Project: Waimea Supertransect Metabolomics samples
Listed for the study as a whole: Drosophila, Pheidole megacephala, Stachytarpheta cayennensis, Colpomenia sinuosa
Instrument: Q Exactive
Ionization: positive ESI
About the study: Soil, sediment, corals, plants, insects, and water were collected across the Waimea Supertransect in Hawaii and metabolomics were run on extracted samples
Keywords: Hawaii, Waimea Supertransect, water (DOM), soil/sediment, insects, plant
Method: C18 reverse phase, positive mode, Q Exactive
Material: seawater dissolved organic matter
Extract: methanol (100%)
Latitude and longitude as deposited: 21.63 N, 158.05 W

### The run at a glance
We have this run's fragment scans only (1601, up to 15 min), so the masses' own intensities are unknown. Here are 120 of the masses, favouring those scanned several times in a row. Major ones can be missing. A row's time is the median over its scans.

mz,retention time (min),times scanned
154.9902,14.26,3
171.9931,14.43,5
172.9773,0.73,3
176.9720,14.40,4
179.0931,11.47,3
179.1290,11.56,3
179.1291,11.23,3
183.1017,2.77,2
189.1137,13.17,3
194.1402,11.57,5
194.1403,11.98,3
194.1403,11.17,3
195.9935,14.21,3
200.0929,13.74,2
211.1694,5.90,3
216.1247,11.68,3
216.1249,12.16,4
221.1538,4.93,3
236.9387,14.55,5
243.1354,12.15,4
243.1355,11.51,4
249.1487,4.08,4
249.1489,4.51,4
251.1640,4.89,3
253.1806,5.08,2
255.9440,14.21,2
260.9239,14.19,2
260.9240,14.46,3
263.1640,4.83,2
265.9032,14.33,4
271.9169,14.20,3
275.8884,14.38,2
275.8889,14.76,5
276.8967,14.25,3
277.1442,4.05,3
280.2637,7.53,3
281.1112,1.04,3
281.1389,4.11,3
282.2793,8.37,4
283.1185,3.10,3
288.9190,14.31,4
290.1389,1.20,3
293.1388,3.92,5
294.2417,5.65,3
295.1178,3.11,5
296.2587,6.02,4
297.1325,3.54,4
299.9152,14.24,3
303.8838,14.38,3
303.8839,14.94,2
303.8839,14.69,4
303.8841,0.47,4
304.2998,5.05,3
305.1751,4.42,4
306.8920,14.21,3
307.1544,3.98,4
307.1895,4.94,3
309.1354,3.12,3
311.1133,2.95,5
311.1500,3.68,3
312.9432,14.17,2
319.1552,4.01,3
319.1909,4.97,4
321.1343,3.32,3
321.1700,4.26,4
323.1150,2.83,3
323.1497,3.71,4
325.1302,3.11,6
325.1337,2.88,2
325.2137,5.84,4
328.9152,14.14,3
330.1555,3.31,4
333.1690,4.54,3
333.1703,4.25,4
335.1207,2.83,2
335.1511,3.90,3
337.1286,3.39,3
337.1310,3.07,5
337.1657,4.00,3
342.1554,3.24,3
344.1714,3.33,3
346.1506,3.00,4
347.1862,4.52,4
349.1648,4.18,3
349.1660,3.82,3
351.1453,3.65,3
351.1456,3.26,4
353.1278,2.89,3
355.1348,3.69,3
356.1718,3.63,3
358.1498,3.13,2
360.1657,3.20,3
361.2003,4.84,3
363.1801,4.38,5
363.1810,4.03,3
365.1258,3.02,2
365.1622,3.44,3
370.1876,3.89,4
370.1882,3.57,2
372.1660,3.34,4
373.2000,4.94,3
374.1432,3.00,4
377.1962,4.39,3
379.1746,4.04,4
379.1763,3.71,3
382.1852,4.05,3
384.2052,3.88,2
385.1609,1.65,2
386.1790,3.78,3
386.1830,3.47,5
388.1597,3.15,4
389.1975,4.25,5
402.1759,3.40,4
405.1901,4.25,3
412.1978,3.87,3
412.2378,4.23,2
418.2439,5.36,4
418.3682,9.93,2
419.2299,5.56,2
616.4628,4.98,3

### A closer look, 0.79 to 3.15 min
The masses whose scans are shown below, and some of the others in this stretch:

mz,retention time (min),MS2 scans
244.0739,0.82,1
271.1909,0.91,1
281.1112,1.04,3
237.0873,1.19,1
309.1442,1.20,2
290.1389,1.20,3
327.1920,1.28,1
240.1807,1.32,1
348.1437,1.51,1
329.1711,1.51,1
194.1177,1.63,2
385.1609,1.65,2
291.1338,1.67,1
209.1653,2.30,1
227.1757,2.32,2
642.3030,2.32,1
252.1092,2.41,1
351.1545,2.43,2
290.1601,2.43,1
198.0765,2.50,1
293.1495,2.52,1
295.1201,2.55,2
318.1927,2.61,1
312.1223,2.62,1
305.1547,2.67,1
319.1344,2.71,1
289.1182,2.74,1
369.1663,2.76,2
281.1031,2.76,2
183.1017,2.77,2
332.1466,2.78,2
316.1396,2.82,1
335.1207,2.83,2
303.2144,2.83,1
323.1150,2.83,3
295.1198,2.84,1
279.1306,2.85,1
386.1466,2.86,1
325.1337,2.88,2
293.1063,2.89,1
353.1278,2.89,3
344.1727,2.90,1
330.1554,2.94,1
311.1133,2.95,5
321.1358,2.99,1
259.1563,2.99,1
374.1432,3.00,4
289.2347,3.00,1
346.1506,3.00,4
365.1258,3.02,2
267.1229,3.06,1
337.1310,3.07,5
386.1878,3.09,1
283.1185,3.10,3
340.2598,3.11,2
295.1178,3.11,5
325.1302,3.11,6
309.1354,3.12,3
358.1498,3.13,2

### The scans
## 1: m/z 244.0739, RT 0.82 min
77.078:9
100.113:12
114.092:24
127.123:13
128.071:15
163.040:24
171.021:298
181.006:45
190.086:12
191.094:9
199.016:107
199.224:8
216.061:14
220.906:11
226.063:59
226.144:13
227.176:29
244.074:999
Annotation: Ion formula probably C11H15ClNO3+.
Peak assignments: 114.092 C6H12NO+ | 128.071 C6H10NO2+ | 171.021 C8H8ClO2+ loss of C3H7NO | 181.006 C9H6ClO2+ | 199.016 C9H8ClO3+ loss of C2H7N | 226.063 C11H13ClNO2+ loss of H2O | 244.074 C11H15ClNO3+ (precursor)

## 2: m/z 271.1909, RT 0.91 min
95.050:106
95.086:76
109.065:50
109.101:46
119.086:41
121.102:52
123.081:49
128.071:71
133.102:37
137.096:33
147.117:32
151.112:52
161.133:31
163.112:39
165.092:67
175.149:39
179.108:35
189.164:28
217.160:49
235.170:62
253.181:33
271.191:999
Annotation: Likely formula C15H26O4 ([M+H]+, ion C15H27O4+).
Peak assignments: 95.050 C6H7O+ | 95.086 C7H11+ | 109.065 C7H9O+ | 109.101 C8H13+ | 119.086 C9H11+ | 121.102 C9H13+ | 123.081 C8H11O+ | 133.102 C10H13+ | 137.096 C9H13O+ | 147.117 C11H15+ | 151.112 C10H15O+ | 161.133 C12H17+ | 175.149 C13H19+ | 189.164 C14H21+ | 217.160 C15H21O+ loss of 3 H2O | 235.170 C15H23O2+ loss of 2 H2O | 253.181 C15H25O3+ loss of H2O | 271.191 C15H27O4+ (precursor)

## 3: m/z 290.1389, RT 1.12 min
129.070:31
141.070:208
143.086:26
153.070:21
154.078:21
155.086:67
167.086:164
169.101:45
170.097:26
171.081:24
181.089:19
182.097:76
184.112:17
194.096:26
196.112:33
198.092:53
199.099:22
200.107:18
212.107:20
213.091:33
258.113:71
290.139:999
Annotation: Ion formula C16H20NO4+; adduct and structure open.
Peak assignments: 129.070 C10H9+ | 141.070 C11H9+ | 143.086 C11H11+ | 153.070 C12H9+ | 154.078 C12H10+• | 155.086 C12H11+ | 167.086 C13H11+ | 169.101 C13H13+ | 170.097 C12H12N+ | 171.081 C12H11O+ | 182.097 C13H12N+ | 184.112 C13H14N+ | 194.096 C14H12N+ | 196.112 C14H14N+ loss of C2H6O4 | 198.092 C13H12NO+ loss of C3H8O3 | 199.099 C13H13NO+• | 200.107 C13H14NO+ loss of C3H6O3 | 212.107 C14H14NO+ loss of C2H6O3 | 213.091 C14H13O2+ loss of C2H7NO2 | 258.113 C15H16NO3+ loss of CH4O | 290.139 C16H20NO4+ (precursor)

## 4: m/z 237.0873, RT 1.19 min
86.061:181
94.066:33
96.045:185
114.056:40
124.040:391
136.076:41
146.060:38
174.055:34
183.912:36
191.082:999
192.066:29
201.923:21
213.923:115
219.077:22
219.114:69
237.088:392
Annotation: Likely formula C11H12N2O4 ([M+H]+, ion C11H13N2O4+). Class: Carboxylic acids and derivatives.
Chance of each structure for C11H12N2O4 [M+H]+: O=C(O)C1CC(O)CN1C(=O)c1ccccn1: 0.11 | other: 0.89
Peak assignments: 86.061 C4H8NO+ | 96.045 C5H6NO+ | 124.040 C6H6NO2+ | 136.076 C8H10NO+ | 191.082 C10H11N2O2+ loss of CH2O2 | 237.088 C11H13N2O4+ (precursor)

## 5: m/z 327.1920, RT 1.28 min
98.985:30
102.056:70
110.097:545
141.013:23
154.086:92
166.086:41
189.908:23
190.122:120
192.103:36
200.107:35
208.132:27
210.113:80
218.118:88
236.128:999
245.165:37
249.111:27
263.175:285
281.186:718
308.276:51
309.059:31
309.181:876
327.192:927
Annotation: Likely formula C16H26N2O5 ([M+H]+, ion C16H27N2O5+).
Peak assignments: 102.056 C4H8NO2+ | 110.097 C7H12N+ | 154.086 C8H12NO2+ | 166.086 C9H12NO2+ | 210.113 C11H16NO3+ | 218.118 C13H16NO2+ | 236.128 C13H18NO3+ loss of C3H9NO2 | 281.186 C15H25N2O3+ loss of CH2O2 | 309.181 C16H25N2O4+ loss of H2O | 327.192 C16H27N2O5+ (precursor)

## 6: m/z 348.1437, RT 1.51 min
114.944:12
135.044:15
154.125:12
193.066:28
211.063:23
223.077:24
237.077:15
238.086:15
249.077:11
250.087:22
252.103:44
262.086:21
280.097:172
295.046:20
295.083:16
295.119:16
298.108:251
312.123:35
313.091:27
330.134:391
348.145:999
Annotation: Likely formula C18H21NO6 ([M+H]+, ion C18H22NO6+).
Peak assignments: 223.077 C15H11O2+ | 250.087 C16H12NO2+ | 252.103 C16H14NO2+ | 280.097 C17H14NO3+ | 298.108 C17H16NO4+ | 312.123 C18H18NO4+ loss of 2 H2O | 330.134 C18H20NO5+ loss of H2O | 348.145 C18H22NO6+ (precursor)

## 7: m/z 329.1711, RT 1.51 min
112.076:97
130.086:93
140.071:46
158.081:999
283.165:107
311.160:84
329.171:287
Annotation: Likely formula C15H24N2O6 ([M+H]+, ion C15H25N2O6+). Class: Carboxylic acids and derivatives.
Peak assignments: 112.076 C6H10NO+ | 130.086 C6H12NO2+ | 140.071 C7H10NO2+ | 158.081 C7H12NO3+ | 283.165 C14H23N2O4+ loss of CH2O2 | 311.160 C15H23N2O5+ loss of H2O | 329.171 C15H25N2O6+ (precursor)

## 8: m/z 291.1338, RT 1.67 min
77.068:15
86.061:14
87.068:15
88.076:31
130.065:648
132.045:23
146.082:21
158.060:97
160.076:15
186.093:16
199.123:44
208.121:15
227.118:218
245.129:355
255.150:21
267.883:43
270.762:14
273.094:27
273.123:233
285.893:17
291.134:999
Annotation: Ion formula C15H19N2O4+; adduct and structure open. Class: Carboxylic acids and derivatives.
Peak assignments: 88.076 C4H10NO+ | 130.065 C9H8N+ | 158.060 C10H8NO+ | 199.123 C13H15N2+ loss of C2H4O4 | 227.118 C14H15N2O+ loss of CH2O2 + H2O | 245.129 C14H17N2O2+ loss of CH2O2 | 273.123 C15H17N2O3+ loss of H2O | 291.134 C15H19N2O4+ (precursor)

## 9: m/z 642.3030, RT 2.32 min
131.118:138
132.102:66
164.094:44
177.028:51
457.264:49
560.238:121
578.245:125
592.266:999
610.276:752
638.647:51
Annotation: Fragments with one fitting formula: 132.102 C6H14NO2+, 131.118 C6H15N2O+.

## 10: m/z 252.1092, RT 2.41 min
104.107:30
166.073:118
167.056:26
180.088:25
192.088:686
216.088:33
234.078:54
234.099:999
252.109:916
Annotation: Formula only (level 4): C10H13N5O3, [M+H]+.
Peak assignments: 166.073 C6H8N5O+ loss of C4H6O2 | 192.088 C8H10N5O+ loss of C2H4O2 | 234.099 C10H12N5O2+ loss of H2O | 252.109 C10H14N5O3+ (precursor)

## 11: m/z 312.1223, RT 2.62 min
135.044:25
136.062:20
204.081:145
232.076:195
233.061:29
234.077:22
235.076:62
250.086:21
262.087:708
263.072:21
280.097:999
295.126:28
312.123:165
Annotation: [M+H]+ of C18H17NO4; a weak lead is COC1c2ccccc2-c2c3c(cc4c2C1NCC4O)OCO3 or something close to it.
Chance of each structure for C18H17NO4 [M+H]+: COC1c2ccccc2-c2c3c(cc4c2C1NCC4O)OCO3: 0.40 | other: 0.60
Peak assignments: 204.081 C15H10N+ | 232.076 C16H10NO+ | 235.076 C16H11O2+ loss of C2H7NO2 | 262.087 C17H12NO2+ | 280.097 C17H14NO3+ loss of CH4O | 312.123 C18H18NO4+ (precursor)

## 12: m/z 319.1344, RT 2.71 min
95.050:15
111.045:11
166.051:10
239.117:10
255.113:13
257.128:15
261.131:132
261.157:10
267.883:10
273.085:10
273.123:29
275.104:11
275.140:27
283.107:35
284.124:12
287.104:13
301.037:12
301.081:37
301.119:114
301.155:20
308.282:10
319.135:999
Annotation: Fragments with one fitting formula: 111.045 C6H7O2+, 95.050 C6H7O+.

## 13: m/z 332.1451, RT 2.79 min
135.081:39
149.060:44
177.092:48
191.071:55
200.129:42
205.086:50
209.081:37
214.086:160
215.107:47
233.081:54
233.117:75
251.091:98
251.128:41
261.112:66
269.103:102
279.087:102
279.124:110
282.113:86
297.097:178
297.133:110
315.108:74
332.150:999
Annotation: Likely calcium adduct ion: CaC10H27N3O5Na+.

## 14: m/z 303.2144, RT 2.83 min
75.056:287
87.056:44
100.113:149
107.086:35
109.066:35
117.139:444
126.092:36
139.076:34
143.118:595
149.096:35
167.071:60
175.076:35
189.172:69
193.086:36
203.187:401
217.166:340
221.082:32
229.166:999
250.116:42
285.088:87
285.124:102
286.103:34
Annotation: Formula candidates: C12H27N6O3+, score 0.17. Fragments with one fitting formula: 143.118 C7H15N2O+, 117.139 C6H17N2+, 100.113 C6H14N+, 75.056 C2H7N2O+.

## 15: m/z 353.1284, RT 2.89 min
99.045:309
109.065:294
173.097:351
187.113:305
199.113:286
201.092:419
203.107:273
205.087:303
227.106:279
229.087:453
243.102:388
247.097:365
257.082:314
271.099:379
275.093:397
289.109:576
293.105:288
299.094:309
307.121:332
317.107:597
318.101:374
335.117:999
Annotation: Fragments with one fitting formula: 109.065 C7H9O+, 99.045 C5H7O2+.

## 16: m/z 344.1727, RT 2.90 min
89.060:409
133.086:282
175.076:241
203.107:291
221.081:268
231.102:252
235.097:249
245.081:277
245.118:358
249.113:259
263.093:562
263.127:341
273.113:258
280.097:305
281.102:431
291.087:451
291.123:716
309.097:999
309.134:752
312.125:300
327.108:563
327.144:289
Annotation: Likely formula C16H22O7 ([M+NH4]+, ion C16H26NO7+).
Peak assignments: 89.060 C4H9O2+ | 133.086 C6H13O3+ | 175.076 C11H11O2+ | 203.107 C13H15O2+ | 231.102 C14H15O3+ | 235.097 C13H15O4+ | 245.081 C14H13O4+ | 245.118 C15H17O3+ | 249.113 C14H17O4+ | 263.093 C14H15O5+ | 273.113 C16H17O4+ | 281.102 C14H17O6+ | 291.123 C16H19O5+ loss of 2 H2O + NH3 | 309.134 C16H21O6+ loss of H2O + NH3 | 327.144 C16H23O7+ loss of NH3

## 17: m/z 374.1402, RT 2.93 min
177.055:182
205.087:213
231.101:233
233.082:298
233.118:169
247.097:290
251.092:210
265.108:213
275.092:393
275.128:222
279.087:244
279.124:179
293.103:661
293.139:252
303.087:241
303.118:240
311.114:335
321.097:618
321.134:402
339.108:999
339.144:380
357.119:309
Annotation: Likely calcium adduct ion: CaC16H29NO4Cl+.

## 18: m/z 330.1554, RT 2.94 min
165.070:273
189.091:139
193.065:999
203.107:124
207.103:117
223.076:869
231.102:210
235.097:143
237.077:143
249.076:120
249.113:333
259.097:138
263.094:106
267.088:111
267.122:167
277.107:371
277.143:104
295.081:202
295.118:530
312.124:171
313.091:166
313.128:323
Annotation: Ion formula probably C15H24NO7+.
Peak assignments: 165.070 C13H9+ | 189.091 C12H13O2+ | 203.107 C13H15O2+ | 207.103 C12H15O3+ | 231.102 C14H15O3+ | 235.097 C13H15O4+ | 237.077 C12H13O5+ | 249.076 C13H13O5+ | 249.113 C14H17O4+ | 259.097 C15H15O4+ | 263.094 C14H15O5+ | 267.088 C13H15O6+ | 267.122 C14H19O5+ loss of CH5NO2 | 277.107 C15H17O5+ loss of 2 H2O + NH3 | 295.118 C15H19O6+ loss of H2O + NH3 | 313.128 C15H21O7+ loss of NH3

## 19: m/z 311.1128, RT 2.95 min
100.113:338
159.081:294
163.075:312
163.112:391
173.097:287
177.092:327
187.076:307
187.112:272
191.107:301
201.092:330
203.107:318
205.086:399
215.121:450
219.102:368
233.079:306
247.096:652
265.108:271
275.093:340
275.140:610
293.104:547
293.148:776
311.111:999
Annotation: Neutral losses: H2O to 293.104, 2 H2O to 275.093, CH2O2 to 265.108, CH2O2 + H2O to 247.096. Fragments with one fitting formula: 163.112 C11H15O+, 100.113 C6H14N+.

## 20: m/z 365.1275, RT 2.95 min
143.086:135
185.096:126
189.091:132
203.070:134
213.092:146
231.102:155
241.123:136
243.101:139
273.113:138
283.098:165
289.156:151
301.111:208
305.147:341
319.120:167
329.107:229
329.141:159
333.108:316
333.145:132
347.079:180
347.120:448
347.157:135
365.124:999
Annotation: Neutral losses: 2 H2O to 329.107. Fragments with one fitting formula: 143.086 C11H11+.

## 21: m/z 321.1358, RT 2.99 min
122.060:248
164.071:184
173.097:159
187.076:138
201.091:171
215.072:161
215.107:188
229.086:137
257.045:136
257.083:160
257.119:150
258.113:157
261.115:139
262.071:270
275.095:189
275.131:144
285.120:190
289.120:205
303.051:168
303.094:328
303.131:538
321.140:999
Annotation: Neutral losses: CH2O2 to 275.131, C2H6O to 275.095, C2H4O2 to 261.115. Fragments with one fitting formula: 122.060 C7H8NO+.

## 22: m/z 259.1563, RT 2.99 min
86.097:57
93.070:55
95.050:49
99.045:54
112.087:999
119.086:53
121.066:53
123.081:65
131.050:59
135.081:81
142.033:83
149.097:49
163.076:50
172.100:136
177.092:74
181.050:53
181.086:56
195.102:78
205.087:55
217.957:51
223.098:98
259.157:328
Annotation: Fragments with one fitting formula: 123.081 C8H11O+, 112.087 C5H10N3+, 99.045 C5H7O2+, 93.070 C7H9+, 86.097 C5H12N+.

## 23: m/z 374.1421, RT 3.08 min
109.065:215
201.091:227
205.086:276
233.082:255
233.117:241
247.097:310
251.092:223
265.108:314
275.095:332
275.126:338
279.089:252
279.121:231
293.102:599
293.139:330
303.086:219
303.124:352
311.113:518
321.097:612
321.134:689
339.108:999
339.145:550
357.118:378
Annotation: Likely calcium adduct ion: CaC16H29NO4Cl+.

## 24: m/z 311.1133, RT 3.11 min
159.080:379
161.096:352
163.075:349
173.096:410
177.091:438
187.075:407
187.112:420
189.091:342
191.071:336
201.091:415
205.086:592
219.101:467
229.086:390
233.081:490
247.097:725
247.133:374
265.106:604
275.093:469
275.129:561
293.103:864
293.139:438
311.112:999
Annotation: Neutral losses: H2O to 293.103, 2 H2O to 275.093, CH2O2 + H2O to 247.097.

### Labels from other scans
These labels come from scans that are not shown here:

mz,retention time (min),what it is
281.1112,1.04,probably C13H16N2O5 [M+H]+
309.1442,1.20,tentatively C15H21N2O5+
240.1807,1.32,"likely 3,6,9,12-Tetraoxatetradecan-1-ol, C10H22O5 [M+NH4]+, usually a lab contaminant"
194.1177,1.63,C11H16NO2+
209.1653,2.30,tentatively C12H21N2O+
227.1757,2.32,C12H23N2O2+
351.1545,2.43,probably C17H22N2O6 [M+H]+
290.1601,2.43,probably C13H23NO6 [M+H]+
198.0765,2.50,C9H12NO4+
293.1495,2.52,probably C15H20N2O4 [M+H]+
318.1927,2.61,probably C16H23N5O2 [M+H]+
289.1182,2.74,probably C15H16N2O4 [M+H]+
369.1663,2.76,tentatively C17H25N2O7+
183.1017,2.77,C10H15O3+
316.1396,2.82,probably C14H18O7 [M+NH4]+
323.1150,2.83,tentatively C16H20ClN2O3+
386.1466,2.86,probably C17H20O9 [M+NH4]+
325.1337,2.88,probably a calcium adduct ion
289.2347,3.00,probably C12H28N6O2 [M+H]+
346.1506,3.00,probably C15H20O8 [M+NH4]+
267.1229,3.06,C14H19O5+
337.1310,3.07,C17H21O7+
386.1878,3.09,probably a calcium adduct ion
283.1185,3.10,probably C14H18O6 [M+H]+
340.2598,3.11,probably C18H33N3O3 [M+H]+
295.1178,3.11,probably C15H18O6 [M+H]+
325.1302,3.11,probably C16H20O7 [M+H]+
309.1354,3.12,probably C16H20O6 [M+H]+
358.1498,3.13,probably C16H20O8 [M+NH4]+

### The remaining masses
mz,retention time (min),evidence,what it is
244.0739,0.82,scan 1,tentatively C11H15ClNO3+
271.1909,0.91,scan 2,probably C15H26O4 [M+H]+
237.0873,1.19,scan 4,probably C11H12N2O4 [M+H]+
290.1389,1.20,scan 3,C16H20NO4+
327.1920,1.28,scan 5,probably C16H26N2O5 [M+H]+
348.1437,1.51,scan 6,probably C18H21NO6 [M+H]+
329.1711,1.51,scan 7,probably C15H24N2O6 [M+H]+
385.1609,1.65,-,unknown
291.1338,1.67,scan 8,C15H19N2O4+
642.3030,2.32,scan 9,unknown
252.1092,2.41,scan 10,probably C10H13N5O3 [M+H]+
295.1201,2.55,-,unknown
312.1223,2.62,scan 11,"tentatively COC1c2ccccc2-c2c3c(cc4c2C1NCC4O)OCO3 or an isomer, C18H17NO4 [M+H]+"
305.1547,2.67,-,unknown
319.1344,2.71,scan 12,unknown
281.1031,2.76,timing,probably [M+H-H2O]+ of the molecule that gives 316.1396 (C14H18O7)
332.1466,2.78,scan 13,probably a calcium adduct ion
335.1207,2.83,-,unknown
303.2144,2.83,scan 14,unknown
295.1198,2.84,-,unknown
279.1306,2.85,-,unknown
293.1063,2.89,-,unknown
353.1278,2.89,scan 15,unknown
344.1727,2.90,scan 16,probably C16H22O7 [M+NH4]+
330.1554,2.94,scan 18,tentatively C15H24NO7+
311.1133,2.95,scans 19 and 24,unknown
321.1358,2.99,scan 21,unknown
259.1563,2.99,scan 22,unknown
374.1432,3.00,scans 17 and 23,probably a calcium adduct ion
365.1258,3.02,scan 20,unknown

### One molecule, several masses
- At 2.82 min, 2 masses probably come from one molecule, C14H18O7: 316.1396 [M+NH4]+ and 281.1031 [M+H-H2O]+.